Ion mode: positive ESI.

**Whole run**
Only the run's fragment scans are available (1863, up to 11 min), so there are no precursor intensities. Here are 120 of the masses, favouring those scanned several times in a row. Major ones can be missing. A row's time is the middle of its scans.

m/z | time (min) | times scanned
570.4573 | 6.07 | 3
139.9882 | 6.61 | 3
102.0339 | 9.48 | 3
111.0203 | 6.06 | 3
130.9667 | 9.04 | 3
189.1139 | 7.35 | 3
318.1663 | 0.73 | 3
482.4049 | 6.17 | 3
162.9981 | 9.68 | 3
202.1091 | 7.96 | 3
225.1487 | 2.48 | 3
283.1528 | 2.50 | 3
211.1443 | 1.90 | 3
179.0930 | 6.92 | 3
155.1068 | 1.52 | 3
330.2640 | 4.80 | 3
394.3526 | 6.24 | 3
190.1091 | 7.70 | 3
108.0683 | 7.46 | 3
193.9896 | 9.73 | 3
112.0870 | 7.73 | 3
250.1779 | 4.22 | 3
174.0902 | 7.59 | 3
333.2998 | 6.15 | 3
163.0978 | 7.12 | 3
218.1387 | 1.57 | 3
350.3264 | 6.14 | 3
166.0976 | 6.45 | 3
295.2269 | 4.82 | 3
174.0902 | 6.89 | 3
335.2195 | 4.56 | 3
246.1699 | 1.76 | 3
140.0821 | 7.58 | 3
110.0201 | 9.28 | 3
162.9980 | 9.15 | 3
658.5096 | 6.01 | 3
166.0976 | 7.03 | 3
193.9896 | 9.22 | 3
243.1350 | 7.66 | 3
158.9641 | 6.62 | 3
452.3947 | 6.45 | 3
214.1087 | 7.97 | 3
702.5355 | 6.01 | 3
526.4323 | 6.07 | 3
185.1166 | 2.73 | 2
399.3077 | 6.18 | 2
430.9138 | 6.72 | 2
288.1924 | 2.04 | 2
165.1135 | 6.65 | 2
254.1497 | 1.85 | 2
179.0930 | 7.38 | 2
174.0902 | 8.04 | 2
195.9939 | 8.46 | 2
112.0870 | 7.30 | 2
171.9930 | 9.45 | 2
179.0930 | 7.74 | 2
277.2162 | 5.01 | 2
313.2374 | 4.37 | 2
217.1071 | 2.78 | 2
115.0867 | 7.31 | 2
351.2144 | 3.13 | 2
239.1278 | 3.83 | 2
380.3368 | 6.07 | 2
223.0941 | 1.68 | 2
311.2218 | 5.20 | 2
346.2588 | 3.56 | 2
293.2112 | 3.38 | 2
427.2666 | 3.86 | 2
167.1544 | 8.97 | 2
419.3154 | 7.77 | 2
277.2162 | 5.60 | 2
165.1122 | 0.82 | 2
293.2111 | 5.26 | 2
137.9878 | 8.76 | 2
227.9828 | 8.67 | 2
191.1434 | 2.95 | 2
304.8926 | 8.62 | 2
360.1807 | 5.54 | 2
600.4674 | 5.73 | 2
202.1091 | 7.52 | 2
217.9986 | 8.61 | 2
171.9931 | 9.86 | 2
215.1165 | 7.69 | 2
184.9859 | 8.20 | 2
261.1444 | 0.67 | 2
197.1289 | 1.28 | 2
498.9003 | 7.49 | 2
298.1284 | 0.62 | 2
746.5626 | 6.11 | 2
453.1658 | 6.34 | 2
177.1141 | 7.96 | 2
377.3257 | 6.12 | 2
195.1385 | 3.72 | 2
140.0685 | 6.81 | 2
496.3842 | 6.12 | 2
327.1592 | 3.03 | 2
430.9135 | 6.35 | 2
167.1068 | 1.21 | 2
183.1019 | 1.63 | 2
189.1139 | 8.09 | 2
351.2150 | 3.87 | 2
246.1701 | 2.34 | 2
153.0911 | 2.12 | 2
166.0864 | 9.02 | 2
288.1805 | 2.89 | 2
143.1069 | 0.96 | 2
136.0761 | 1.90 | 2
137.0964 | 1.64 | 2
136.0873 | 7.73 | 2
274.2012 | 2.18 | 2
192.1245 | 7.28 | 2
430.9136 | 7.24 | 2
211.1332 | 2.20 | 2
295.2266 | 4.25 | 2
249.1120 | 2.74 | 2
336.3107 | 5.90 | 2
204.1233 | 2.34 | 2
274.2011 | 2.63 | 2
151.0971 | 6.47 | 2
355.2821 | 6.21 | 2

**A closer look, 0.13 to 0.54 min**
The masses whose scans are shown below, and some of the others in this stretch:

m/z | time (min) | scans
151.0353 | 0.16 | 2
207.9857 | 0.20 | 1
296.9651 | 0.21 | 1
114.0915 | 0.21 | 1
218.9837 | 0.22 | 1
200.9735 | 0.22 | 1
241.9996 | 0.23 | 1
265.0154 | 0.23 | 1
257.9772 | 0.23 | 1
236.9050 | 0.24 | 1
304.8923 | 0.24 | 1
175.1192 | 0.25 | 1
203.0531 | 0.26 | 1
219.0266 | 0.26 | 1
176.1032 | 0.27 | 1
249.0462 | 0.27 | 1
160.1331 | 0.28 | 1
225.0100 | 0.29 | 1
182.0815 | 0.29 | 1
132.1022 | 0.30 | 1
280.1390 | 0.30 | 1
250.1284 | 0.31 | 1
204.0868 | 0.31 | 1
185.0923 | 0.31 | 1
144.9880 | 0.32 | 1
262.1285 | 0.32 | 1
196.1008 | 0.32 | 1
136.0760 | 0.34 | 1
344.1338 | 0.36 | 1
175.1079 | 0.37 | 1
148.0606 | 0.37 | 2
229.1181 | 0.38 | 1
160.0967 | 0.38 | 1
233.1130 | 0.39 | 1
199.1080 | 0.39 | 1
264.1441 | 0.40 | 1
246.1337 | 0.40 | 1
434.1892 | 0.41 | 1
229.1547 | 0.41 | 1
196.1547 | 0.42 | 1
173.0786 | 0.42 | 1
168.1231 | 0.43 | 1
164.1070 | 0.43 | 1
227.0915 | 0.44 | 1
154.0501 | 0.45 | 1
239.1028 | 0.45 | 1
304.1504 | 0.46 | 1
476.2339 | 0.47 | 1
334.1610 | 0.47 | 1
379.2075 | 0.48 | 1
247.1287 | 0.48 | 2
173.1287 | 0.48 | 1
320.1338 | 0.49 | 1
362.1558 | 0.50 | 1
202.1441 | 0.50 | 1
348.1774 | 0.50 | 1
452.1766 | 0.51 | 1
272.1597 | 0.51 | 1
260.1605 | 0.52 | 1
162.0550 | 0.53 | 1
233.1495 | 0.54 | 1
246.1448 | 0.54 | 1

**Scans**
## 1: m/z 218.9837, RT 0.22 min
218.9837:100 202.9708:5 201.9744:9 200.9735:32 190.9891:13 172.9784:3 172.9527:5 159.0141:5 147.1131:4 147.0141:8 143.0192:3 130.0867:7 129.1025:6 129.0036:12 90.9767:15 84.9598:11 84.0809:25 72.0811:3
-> Tentative composition C7H4N2NaO3S+. The call may need more than this one scan.

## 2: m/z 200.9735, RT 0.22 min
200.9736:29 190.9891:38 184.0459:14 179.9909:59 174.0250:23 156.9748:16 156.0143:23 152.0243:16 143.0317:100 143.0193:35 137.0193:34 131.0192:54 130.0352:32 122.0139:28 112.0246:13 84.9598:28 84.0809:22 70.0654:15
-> Likely calcium adduct ion: CaC8H3NO3+. A better scan would help confirm this.

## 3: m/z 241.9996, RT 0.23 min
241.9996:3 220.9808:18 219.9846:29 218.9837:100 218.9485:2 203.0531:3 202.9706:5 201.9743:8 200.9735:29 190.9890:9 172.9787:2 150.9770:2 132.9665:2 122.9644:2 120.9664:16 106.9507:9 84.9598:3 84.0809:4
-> Reads as inorganic or metal-containing ion.

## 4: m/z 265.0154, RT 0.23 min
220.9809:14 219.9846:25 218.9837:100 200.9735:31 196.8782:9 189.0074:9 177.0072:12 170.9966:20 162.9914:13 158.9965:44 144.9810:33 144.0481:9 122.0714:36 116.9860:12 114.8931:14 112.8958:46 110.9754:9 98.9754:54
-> Reads as metal adduct ion.

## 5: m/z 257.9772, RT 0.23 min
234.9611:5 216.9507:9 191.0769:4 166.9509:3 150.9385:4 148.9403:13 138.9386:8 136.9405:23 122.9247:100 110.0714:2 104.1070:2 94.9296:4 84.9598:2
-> Reads as inorganic or metal-containing ion.

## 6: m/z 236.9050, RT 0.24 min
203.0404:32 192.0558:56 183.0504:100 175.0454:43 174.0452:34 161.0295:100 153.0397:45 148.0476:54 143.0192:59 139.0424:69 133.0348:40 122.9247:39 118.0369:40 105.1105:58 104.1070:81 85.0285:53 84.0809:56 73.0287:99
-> Not annotated.

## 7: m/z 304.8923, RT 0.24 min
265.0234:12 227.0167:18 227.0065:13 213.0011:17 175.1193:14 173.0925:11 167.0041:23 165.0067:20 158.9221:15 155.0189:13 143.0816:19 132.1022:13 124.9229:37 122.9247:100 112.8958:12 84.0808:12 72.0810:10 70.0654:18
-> Reads as inorganic or metal-containing ion. A better scan would help confirm this.

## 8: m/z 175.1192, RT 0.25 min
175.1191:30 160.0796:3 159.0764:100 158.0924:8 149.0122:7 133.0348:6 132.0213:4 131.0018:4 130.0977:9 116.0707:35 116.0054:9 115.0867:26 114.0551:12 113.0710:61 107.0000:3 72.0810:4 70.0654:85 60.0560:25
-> [M+H]+ of C6H14N4O2, probably Arginine, NC(N)=NCCCC(N)C(=O)O. Class: Carboxylic acids and derivatives.
Chance of each structure for C6H14N4O2 [M+H]+:
- Arginine, NC(N)=NCCCC(N)C(=O)O 0.87
- other 0.13
Peak assignments:
- 70.0654: C4H8N+
- 113.0710: C5H9N2O+ loss of CH6N2O
- 114.0551: C5H8NO2+ loss of CH7N3
- 115.0867: C5H11N2O+ loss of CH4N2O
- 116.0707: C5H10NO2+ (*CCCC(N)C(=O)O)
- 130.0977: C5H12N3O+ loss of CH3NO
- 158.0924: C6H12N3O2+ loss of NH3
- 175.1191: C6H15N4O2+ precursor

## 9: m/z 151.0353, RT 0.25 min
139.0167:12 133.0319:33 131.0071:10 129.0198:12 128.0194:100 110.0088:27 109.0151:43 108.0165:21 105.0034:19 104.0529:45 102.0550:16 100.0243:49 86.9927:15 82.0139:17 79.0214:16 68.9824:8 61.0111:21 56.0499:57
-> Likely magnesium adduct ion: MgC5H7N2O2+. A better scan would help confirm this.

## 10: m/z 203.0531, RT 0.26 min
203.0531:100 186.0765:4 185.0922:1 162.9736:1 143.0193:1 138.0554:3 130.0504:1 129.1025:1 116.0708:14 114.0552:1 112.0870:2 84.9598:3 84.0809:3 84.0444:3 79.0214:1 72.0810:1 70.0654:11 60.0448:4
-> By mass alone: 138.0554 C7H8NO2+, 130.0504 C5H8NO3+, 84.0444 C4H6NO+, 60.0448 C2H6NO+. Commonly read as 84.0444 (glutamate or glutamine fragment), though other structures fit.

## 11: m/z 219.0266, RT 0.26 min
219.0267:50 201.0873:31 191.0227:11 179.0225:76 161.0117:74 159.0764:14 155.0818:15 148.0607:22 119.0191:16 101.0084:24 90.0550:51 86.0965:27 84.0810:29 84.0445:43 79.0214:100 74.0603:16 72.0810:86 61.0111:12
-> By mass alone: 90.0550 C3H8NO2+, 84.0445 C4H6NO+, 74.0603 C3H8NO+. Commonly read as 84.0445 (glutamate or glutamine fragment), though other structures fit.

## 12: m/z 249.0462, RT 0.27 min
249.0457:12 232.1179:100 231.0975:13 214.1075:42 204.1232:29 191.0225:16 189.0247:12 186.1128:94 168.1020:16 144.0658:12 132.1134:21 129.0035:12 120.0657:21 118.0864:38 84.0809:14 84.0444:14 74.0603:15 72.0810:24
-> Mass differences fit C2H4O2 to 189.0247.

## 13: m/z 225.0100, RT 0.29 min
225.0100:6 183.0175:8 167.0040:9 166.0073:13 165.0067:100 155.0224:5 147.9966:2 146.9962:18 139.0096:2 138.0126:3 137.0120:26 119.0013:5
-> Tentative composition C7H10KN2O2S+.
Peak assignments:
- 119.0013: C4H4KN2+
- 137.0120: C4H6KN2O+ loss of C3H4OS
- 146.9962: C5H4KN2O+ loss of C2H6OS
- 155.0224: C4H8KN2O2+ loss of C3H2S
- 165.0067: C5H6KN2O2+ loss of C2H4S
- 167.0040: C5H8KN2S+ loss of C2H2O2
- 225.0100: C7H10KN2O2S+ precursor

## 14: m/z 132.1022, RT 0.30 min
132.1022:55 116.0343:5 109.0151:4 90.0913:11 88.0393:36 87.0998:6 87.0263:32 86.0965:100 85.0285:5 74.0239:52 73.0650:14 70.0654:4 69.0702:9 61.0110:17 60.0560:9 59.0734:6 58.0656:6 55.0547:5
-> Likely formula C6H13NO2 ([M+H]+, ion C6H14NO2+).
Chance of each structure for C6H13NO2 [M+H]+:
- Leucine, CC(C)CC(N)C(=O)O 0.07
- Isoleucine, CCC(C)C(N)C(=O)O 0.05
- other 0.88
Peak assignments:
- 55.0547: C4H7+ loss of C2H7NO2
- 58.0656: C3H8N+ loss of C3H6O2
- 69.0702: C5H9+ loss of CH5NO2
- 73.0650: C4H9O+ loss of C2H5NO
- 74.0239: C2H4NO2+ loss of C4H10
- 86.0965: C5H12N+ loss of CH2O2
- 88.0393: C3H6NO2+ loss of C3H8
- 90.0913: C4H12NO+ loss of C2H2O
- 132.1022: C6H14NO2+ precursor

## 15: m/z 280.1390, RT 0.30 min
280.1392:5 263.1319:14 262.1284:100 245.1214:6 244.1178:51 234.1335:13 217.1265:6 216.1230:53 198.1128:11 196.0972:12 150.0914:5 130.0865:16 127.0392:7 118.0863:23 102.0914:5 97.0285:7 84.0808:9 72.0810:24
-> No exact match. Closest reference: a known compound, CC(C)(C)C(N)C(=O)OCC(=O)C(O)C(O)C(O)CO ([M+H]+ 294.1547), shifted by -14.0157 (-CH2). Ion C11H22NO7+, neutral C11H21NO7. The scaffold is a hypothesis.
Peak assignments:
- 72.0810: C4H10N+
- 84.0808: C5H10N+
- 97.0285: C5H5O2+
- 102.0914: C5H12NO+
- 118.0863: C5H12NO2+
- 130.0865: C6H12NO2+
- 150.0914: C9H12NO+
- 196.0972: C10H14NO3+
- 198.1128: C10H16NO3+
- 216.1230: C10H18NO4+ loss of CH2O2 + H2O
- 234.1335: C10H20NO5+ loss of CH2O2
- 244.1178: C11H18NO5+ loss of 2 H2O
- 262.1284: C11H20NO6+ loss of H2O
- 280.1392: C11H22NO7+ precursor

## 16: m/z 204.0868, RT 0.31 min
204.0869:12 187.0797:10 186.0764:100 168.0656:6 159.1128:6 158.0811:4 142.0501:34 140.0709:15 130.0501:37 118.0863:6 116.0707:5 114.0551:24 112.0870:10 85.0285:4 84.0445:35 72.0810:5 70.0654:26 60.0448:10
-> Likely formula C8H13NO5 ([M+H]+, ion C8H14NO5+). Class: Carboxylic acids and derivatives.
Peak assignments:
- 60.0448: C2H6NO+
- 70.0654: C4H8N+
- 72.0810: C4H10N+
- 84.0445: C4H6NO+
- 114.0551: C5H8NO2+ loss of C3H6O3
- 116.0707: C5H10NO2+ loss of C3H4O3
- 118.0863: C5H12NO2+ loss of C3H2O3
- 130.0501: C5H8NO3+ loss of C3H6O2
- 140.0709: C7H10NO2+ loss of CH2O2 + H2O
- 142.0501: C6H8NO3+ loss of C2H6O2
- 168.0656: C8H10NO3+ loss of 2 H2O
- 186.0764: C8H12NO4+ loss of H2O
- 204.0869: C8H14NO5+ precursor

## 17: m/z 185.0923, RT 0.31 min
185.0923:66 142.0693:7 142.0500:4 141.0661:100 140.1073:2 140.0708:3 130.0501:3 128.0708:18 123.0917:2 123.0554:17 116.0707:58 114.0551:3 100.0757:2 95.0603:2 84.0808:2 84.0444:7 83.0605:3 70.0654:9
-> Ion formula C8H13N2O3+; adduct and structure open.
Peak assignments:
- 70.0654: C4H8N+
- 84.0444: C4H6NO+
- 116.0707: C5H10NO2+ loss of C3H3NO
- 123.0554: C6H7N2O+ loss of C2H6O2
- 128.0708: C6H10NO2+ loss of C2H3NO
- 141.0661: C6H9N2O2+ loss of C2H4O
- 185.0923: C8H13N2O3+ precursor

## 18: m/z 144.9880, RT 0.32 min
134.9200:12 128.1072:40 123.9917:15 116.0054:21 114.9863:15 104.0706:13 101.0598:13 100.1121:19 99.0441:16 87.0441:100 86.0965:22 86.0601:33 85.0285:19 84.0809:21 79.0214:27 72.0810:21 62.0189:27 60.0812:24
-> Not annotated.

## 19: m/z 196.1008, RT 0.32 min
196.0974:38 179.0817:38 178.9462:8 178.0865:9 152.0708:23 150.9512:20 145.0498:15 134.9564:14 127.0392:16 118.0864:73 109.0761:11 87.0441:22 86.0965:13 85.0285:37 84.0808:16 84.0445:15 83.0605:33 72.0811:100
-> By mass alone: 118.0864 C5H12NO2+, 86.0965 C5H12N+, 72.0811 C4H10N+.

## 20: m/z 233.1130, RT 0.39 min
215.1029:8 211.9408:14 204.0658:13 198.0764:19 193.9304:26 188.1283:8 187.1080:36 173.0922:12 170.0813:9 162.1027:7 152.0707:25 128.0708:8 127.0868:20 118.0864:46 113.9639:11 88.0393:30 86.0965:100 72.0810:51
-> Likely formula C9H16N2O5 ([M+H]+, ion C9H17N2O5+).
Chance of each structure for C9H16N2O5 [M+H]+:
- Aspartyl-Valine, CC(C)C(NC(=O)C(N)CC(=O)O)C(=O)O 0.18
- other 0.82
Peak assignments:
- 72.0810: C4H10N+
- 86.0965: C5H12N+
- 88.0393: C3H6NO2+
- 118.0864: C5H12NO2+
- 127.0868: C6H11N2O+
- 128.0708: C6H10NO2+
- 152.0707: C8H10NO2+
- 170.0813: C8H12NO3+ loss of CH5NO2
- 173.0922: C7H13N2O3+ loss of C2H4O2
- 187.1080: C8H15N2O3+ loss of CH2O2
- 198.0764: C9H12NO4+ loss of H2O + NH3
- 215.1029: C9H15N2O4+ loss of H2O

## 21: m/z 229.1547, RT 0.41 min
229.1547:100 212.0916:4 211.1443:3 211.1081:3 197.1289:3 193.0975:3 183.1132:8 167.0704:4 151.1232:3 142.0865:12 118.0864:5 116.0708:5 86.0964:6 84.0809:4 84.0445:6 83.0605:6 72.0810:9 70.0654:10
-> Likely formula C11H20N2O3 ([M+H]+, ion C11H21N2O3+).
Peak assignments:
- 70.0654: C4H8N+
- 72.0810: C4H10N+
- 83.0605: C4H7N2+
- 84.0445: C4H6NO+
- 84.0809: C5H10N+
- 86.0964: C5H12N+
- 116.0708: C5H10NO2+
- 118.0864: C5H12NO2+
- 142.0865: C7H12NO2+ loss of C4H9NO
- 151.1232: C9H15N2+ loss of C2H6O3
- 183.1132: C9H15N2O2+ loss of C2H6O
- 197.1289: C10H17N2O2+ loss of CH4O
- 211.1443: C11H19N2O2+ loss of H2O
- 229.1547: C11H21N2O3+ precursor

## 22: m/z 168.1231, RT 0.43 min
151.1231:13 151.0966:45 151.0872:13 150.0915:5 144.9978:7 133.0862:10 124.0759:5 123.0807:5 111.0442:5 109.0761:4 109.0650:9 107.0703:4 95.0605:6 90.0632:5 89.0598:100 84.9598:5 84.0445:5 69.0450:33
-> Likely formula C6H14O4 ([M+NH4]+, ion C6H18NO4+).
Chance of each structure for C6H14O4 [M+NH4]+:
- Triethylene glycol, OCCOCCOCCO 0.32
- other 0.68
Peak assignments:
- 89.0598: C4H9O2+
- 107.0703: C4H11O3+ loss of C2H7NO
- 133.0862: C6H13O3+ loss of H2O + NH3
- 151.0966: C6H15O4+ loss of NH3

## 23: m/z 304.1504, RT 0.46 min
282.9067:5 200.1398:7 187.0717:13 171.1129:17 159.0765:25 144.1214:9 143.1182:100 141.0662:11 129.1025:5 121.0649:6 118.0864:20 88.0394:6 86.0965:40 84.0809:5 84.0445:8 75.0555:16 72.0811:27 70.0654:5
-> Likely formula C12H21N3O6 ([M+H]+, ion C12H22N3O6+).
Chance of each structure for C12H21N3O6 [M+H]+:
- Gly-Ile-Asp, CCC(C)C(NC(=O)CN)C(=O)NC(CC(=O)O)C(=O)O 0.09
- Gly-Leu-Asp, CC(C)CC(NC(=O)CN)C(=O)NC(CC(=O)O)C(=O)O 0.04
- other 0.87
Peak assignments:
- 70.0654: C4H8N+
- 72.0811: C4H10N+
- 75.0555: C2H7N2O+
- 84.0445: C4H6NO+
- 84.0809: C5H10N+
- 86.0965: C5H12N+
- 88.0394: C3H6NO2+
- 118.0864: C5H12NO2+
- 121.0649: C8H9O+
- 129.1025: C6H13N2O+
- 141.0662: C6H9N2O2+
- 143.1182: C7H15N2O+
- 159.0765: C6H11N2O3+
- 171.1129: C8H15N2O2+
- 187.0717: C7H11N2O4+
- 200.1398: C9H18N3O2+

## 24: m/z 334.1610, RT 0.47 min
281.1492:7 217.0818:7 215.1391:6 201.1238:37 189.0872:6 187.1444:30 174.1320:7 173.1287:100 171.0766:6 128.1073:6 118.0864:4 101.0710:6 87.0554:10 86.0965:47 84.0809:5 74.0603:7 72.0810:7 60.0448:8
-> Likely formula C13H23N3O7 ([M+H]+, ion C13H24N3O7+). Class: Polypeptides.
Chance of each structure for C13H23N3O7 [M+H]+:
- Ser-Leu-Asp, CC(C)CC(NC(=O)C(N)CO)C(=O)NC(CC(=O)O)C(=O)O 0.11
- Ser-Ile-Asp, CCC(C)C(NC(=O)C(N)CO)C(=O)NC(CC(=O)O)C(=O)O 0.03
- other 0.86
Peak assignments:
- 60.0448: C2H6NO+
- 72.0810: C4H10N+
- 74.0603: C3H8NO+
- 84.0809: C5H10N+
- 86.0965: C5H12N+
- 87.0554: C3H7N2O+
- 101.0710: C4H9N2O+
- 118.0864: C5H12NO2+
- 128.1073: C7H14NO+
- 171.0766: C7H11N2O3+
- 173.1287: C8H17N2O2+
- 187.1444: C9H19N2O2+
- 189.0872: C7H13N2O4+
- 201.1238: C9H17N2O3+
- 215.1391: C10H19N2O3+
- 217.0818: C8H13N2O5+

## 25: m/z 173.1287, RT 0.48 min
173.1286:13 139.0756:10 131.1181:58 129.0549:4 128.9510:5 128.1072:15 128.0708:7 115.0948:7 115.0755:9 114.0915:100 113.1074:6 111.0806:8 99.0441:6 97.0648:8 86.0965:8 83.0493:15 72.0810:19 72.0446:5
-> [M+H]+ of C8H16N2O2. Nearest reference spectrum N-(4-acetamidobutyl)acetamide, CC(=O)NCCCCNC(C)=O; the fit is partial, so an isomer is as likely. Compound class: Carboxylic acids and derivatives.
Peak assignments:
- 72.0446: C3H6NO+
- 72.0810: C4H10N+
- 83.0493: C5H7O+ loss of C3H10N2O
- 86.0965: C5H12N+ loss of C3H5NO2
- 99.0441: C5H7O2+ loss of C3H10N2
- 113.1074: C6H13N2+ loss of C2H4O2
- 114.0915: C6H12NO+ loss of C2H5NO
- 115.0755: C6H11O2+ loss of C2H6N2
- 128.0708: C6H10NO2+ loss of C2H7N
- 128.1072: C7H14NO+ loss of CH3NO
- 131.1181: C6H15N2O+ loss of C2H2O
- 173.1286: C8H17N2O2+ precursor

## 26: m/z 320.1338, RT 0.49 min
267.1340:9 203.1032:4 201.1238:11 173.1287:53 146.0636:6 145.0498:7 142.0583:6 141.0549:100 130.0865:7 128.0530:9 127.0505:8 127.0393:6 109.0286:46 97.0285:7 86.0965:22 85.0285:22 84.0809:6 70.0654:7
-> Ion formula C13H22NO8+; adduct and structure open. Class: Organooxygen compounds.
Peak assignments:
- 85.0285: C4H5O2+
- 97.0285: C5H5O2+
- 109.0286: C6H5O2+
- 127.0393: C6H7O3+
- 141.0549: C7H9O3+
- 145.0498: C6H9O4+

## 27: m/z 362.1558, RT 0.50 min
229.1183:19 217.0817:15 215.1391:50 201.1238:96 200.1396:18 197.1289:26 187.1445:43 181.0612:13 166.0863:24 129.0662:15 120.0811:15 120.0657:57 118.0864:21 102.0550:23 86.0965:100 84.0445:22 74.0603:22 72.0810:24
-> Likely formula C14H23N3O8 ([M+H]+, ion C14H24N3O8+).
Peak assignments:
- 72.0810: C4H10N+
- 74.0603: C3H8NO+
- 84.0445: C4H6NO+
- 86.0965: C5H12N+
- 102.0550: C4H8NO2+
- 118.0864: C5H12NO2+
- 120.0657: C4H10NO3+
- 120.0811: C8H10N+
- 129.0662: C5H9N2O2+
- 166.0863: C9H12NO2+
- 181.0612: C8H9N2O3+
- 187.1445: C9H19N2O2+
- 197.1289: C10H17N2O2+
- 200.1396: C9H18N3O2+
- 201.1238: C9H17N2O3+
- 215.1391: C10H19N2O3+
- 217.0817: C8H13N2O5+
- 229.1183: C10H17N2O4+

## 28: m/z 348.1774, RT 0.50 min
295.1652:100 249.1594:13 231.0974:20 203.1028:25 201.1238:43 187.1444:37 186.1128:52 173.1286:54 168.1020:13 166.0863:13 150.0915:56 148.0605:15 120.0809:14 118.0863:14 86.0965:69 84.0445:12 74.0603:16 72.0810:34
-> Likely formula C14H25N3O7 ([M+H]+, ion C14H26N3O7+). Class: Polypeptides.
Peak assignments:
- 72.0810: C4H10N+
- 74.0603: C3H8NO+
- 84.0445: C4H6NO+
- 86.0965: C5H12N+
- 118.0863: C5H12NO2+
- 120.0809: C8H10N+
- 148.0605: C5H10NO4+
- 150.0915: C9H12NO+
- 166.0863: C9H12NO2+
- 168.1020: C9H14NO2+
- 173.1286: C8H17N2O2+
- 186.1128: C9H16NO3+
- 187.1444: C9H19N2O2+
- 201.1238: C9H17N2O3+
- 203.1028: C8H15N2O4+
- 231.0974: C9H15N2O5+

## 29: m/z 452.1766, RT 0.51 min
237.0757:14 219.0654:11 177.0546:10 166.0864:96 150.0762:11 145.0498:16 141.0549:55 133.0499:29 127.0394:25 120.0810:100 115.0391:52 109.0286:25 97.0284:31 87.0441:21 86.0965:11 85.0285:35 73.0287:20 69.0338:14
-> Ion formula C18H30NO12+; adduct and structure open.
Peak assignments:
- 69.0338: C4H5O+
- 73.0287: C3H5O2+
- 85.0285: C4H5O2+
- 87.0441: C4H7O2+
- 97.0284: C5H5O2+
- 109.0286: C6H5O2+
- 115.0391: C5H7O3+
- 127.0394: C6H7O3+
- 133.0499: C5H9O4+
- 141.0549: C7H9O3+
- 145.0498: C6H9O4+
- 150.0762: C5H12NO4+
- 166.0864: C9H12NO2+
- 177.0546: C10H9O3+
- 219.0654: C12H11O4+
- 237.0757: C12H13O5+

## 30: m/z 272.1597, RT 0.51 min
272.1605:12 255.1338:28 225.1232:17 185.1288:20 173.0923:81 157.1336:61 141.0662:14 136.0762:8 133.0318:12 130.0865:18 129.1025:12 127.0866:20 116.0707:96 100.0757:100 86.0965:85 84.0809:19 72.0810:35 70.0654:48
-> Tentative composition C12H22N3O4+. A better scan would help confirm this.
Chance of each structure for C12H21N3O4 [M+H]+:
- Val-Gly-Pro, CC(C)C(N)C(=O)NCC(=O)N1CCCC1C(=O)O 0.05
- Gly-Val-Pro, CC(C)C(NC(=O)CN)C(=O)N1CCCC1C(=O)O 0.05
- other 0.90
Peak assignments:
- 70.0654: C4H8N+
- 72.0810: C4H10N+
- 84.0809: C5H10N+
- 86.0965: C5H12N+
- 100.0757: C5H10NO+
- 116.0707: C5H10NO2+
- 127.0866: C6H11N2O+
- 129.1025: C6H13N2O+
- 130.0865: C6H12NO2+
- 136.0762: C8H10NO+
- 141.0662: C6H9N2O2+
- 157.1336: C8H17N2O+
- 173.0923: C7H13N2O3+ loss of C5H9NO
- 185.1288: C9H17N2O2+ loss of C3H5NO2
- 225.1232: C11H17N2O3+ loss of CH5NO
- 255.1338: C12H19N2O4+ loss of NH3
- 272.1605: C12H22N3O4+ precursor

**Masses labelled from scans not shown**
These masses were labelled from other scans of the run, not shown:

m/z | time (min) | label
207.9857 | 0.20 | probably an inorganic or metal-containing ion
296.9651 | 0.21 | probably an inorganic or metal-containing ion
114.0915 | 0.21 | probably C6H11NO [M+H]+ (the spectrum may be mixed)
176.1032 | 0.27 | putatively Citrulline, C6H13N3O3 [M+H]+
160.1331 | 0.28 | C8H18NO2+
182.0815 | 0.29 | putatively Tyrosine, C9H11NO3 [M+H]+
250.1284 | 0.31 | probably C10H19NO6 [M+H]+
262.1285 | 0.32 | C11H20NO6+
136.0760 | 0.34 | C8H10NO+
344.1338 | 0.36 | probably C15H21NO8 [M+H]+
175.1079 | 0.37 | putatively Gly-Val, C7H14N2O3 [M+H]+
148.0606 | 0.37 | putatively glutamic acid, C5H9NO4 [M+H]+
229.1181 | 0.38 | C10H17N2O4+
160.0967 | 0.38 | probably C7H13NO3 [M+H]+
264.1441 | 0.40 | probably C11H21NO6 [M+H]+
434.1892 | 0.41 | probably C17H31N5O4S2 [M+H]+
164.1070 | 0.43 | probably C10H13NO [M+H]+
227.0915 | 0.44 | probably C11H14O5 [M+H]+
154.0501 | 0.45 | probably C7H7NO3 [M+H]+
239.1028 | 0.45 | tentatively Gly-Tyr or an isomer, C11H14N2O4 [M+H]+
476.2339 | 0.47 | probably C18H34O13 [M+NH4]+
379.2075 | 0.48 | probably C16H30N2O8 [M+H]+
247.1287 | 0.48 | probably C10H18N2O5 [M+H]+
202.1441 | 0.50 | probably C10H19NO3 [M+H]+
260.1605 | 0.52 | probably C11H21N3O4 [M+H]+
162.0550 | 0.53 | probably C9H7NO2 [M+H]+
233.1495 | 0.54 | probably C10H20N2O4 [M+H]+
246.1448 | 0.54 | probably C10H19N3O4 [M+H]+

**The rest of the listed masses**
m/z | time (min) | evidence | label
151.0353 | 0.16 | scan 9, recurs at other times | probably a magnesium adduct ion (perhaps background, or a peak's tail)
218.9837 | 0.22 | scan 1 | tentatively C7H4N2NaO3S+
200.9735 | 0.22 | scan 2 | probably a calcium adduct ion
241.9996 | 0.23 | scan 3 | probably an inorganic or metal-containing ion
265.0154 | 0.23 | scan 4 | probably a metal adduct ion
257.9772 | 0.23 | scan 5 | probably an inorganic or metal-containing ion
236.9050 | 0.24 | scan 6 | unknown
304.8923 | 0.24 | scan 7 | probably an inorganic or metal-containing ion
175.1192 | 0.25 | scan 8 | likely Arginine, C6H14N4O2 [M+H]+
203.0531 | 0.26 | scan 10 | unknown
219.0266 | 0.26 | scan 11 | unknown
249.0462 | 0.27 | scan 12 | unknown
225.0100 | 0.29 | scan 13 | tentatively C7H10KN2O2S+
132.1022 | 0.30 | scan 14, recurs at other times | probably C6H13NO2 [M+H]+ (perhaps background, or a peak's tail)
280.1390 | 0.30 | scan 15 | probably C11H21NO7 [M+H]+
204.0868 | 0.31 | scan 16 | probably C8H13NO5 [M+H]+
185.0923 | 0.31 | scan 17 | C8H13N2O3+
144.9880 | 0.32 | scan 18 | unknown
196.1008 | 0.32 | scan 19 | unknown
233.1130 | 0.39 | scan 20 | probably C9H16N2O5 [M+H]+
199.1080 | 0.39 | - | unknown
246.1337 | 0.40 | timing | probably [M+H-H2O]+ of the molecule that gives 264.1441 (C11H21NO6)
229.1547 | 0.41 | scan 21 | probably C11H20N2O3 [M+H]+
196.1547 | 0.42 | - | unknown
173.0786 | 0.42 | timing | probably [M+Na]+ of the molecule that gives 168.1231 (C6H14O4)
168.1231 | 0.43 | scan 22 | probably C6H14O4 [M+NH4]+
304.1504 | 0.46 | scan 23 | probably C12H21N3O6 [M+H]+
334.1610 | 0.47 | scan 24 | probably C13H23N3O7 [M+H]+
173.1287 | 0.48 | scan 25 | tentatively N-(4-acetamidobutyl)acetamide or an isomer, C8H16N2O2 [M+H]+
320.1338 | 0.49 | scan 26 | C13H22NO8+
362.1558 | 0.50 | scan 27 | probably C14H23N3O8 [M+H]+
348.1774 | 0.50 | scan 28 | probably C14H25N3O7 [M+H]+
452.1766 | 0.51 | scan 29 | C18H30NO12+
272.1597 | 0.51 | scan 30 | tentatively C12H22N3O4+

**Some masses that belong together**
- At 0.40 min, 2 masses probably come from one molecule, C11H21NO6: 264.1441 [M+H]+ and 246.1337 [M+H-H2O]+.
- At 0.43 min, 2 masses probably come from one molecule, C6H14O4: 168.1231 [M+NH4]+ and 173.0786 [M+Na]+.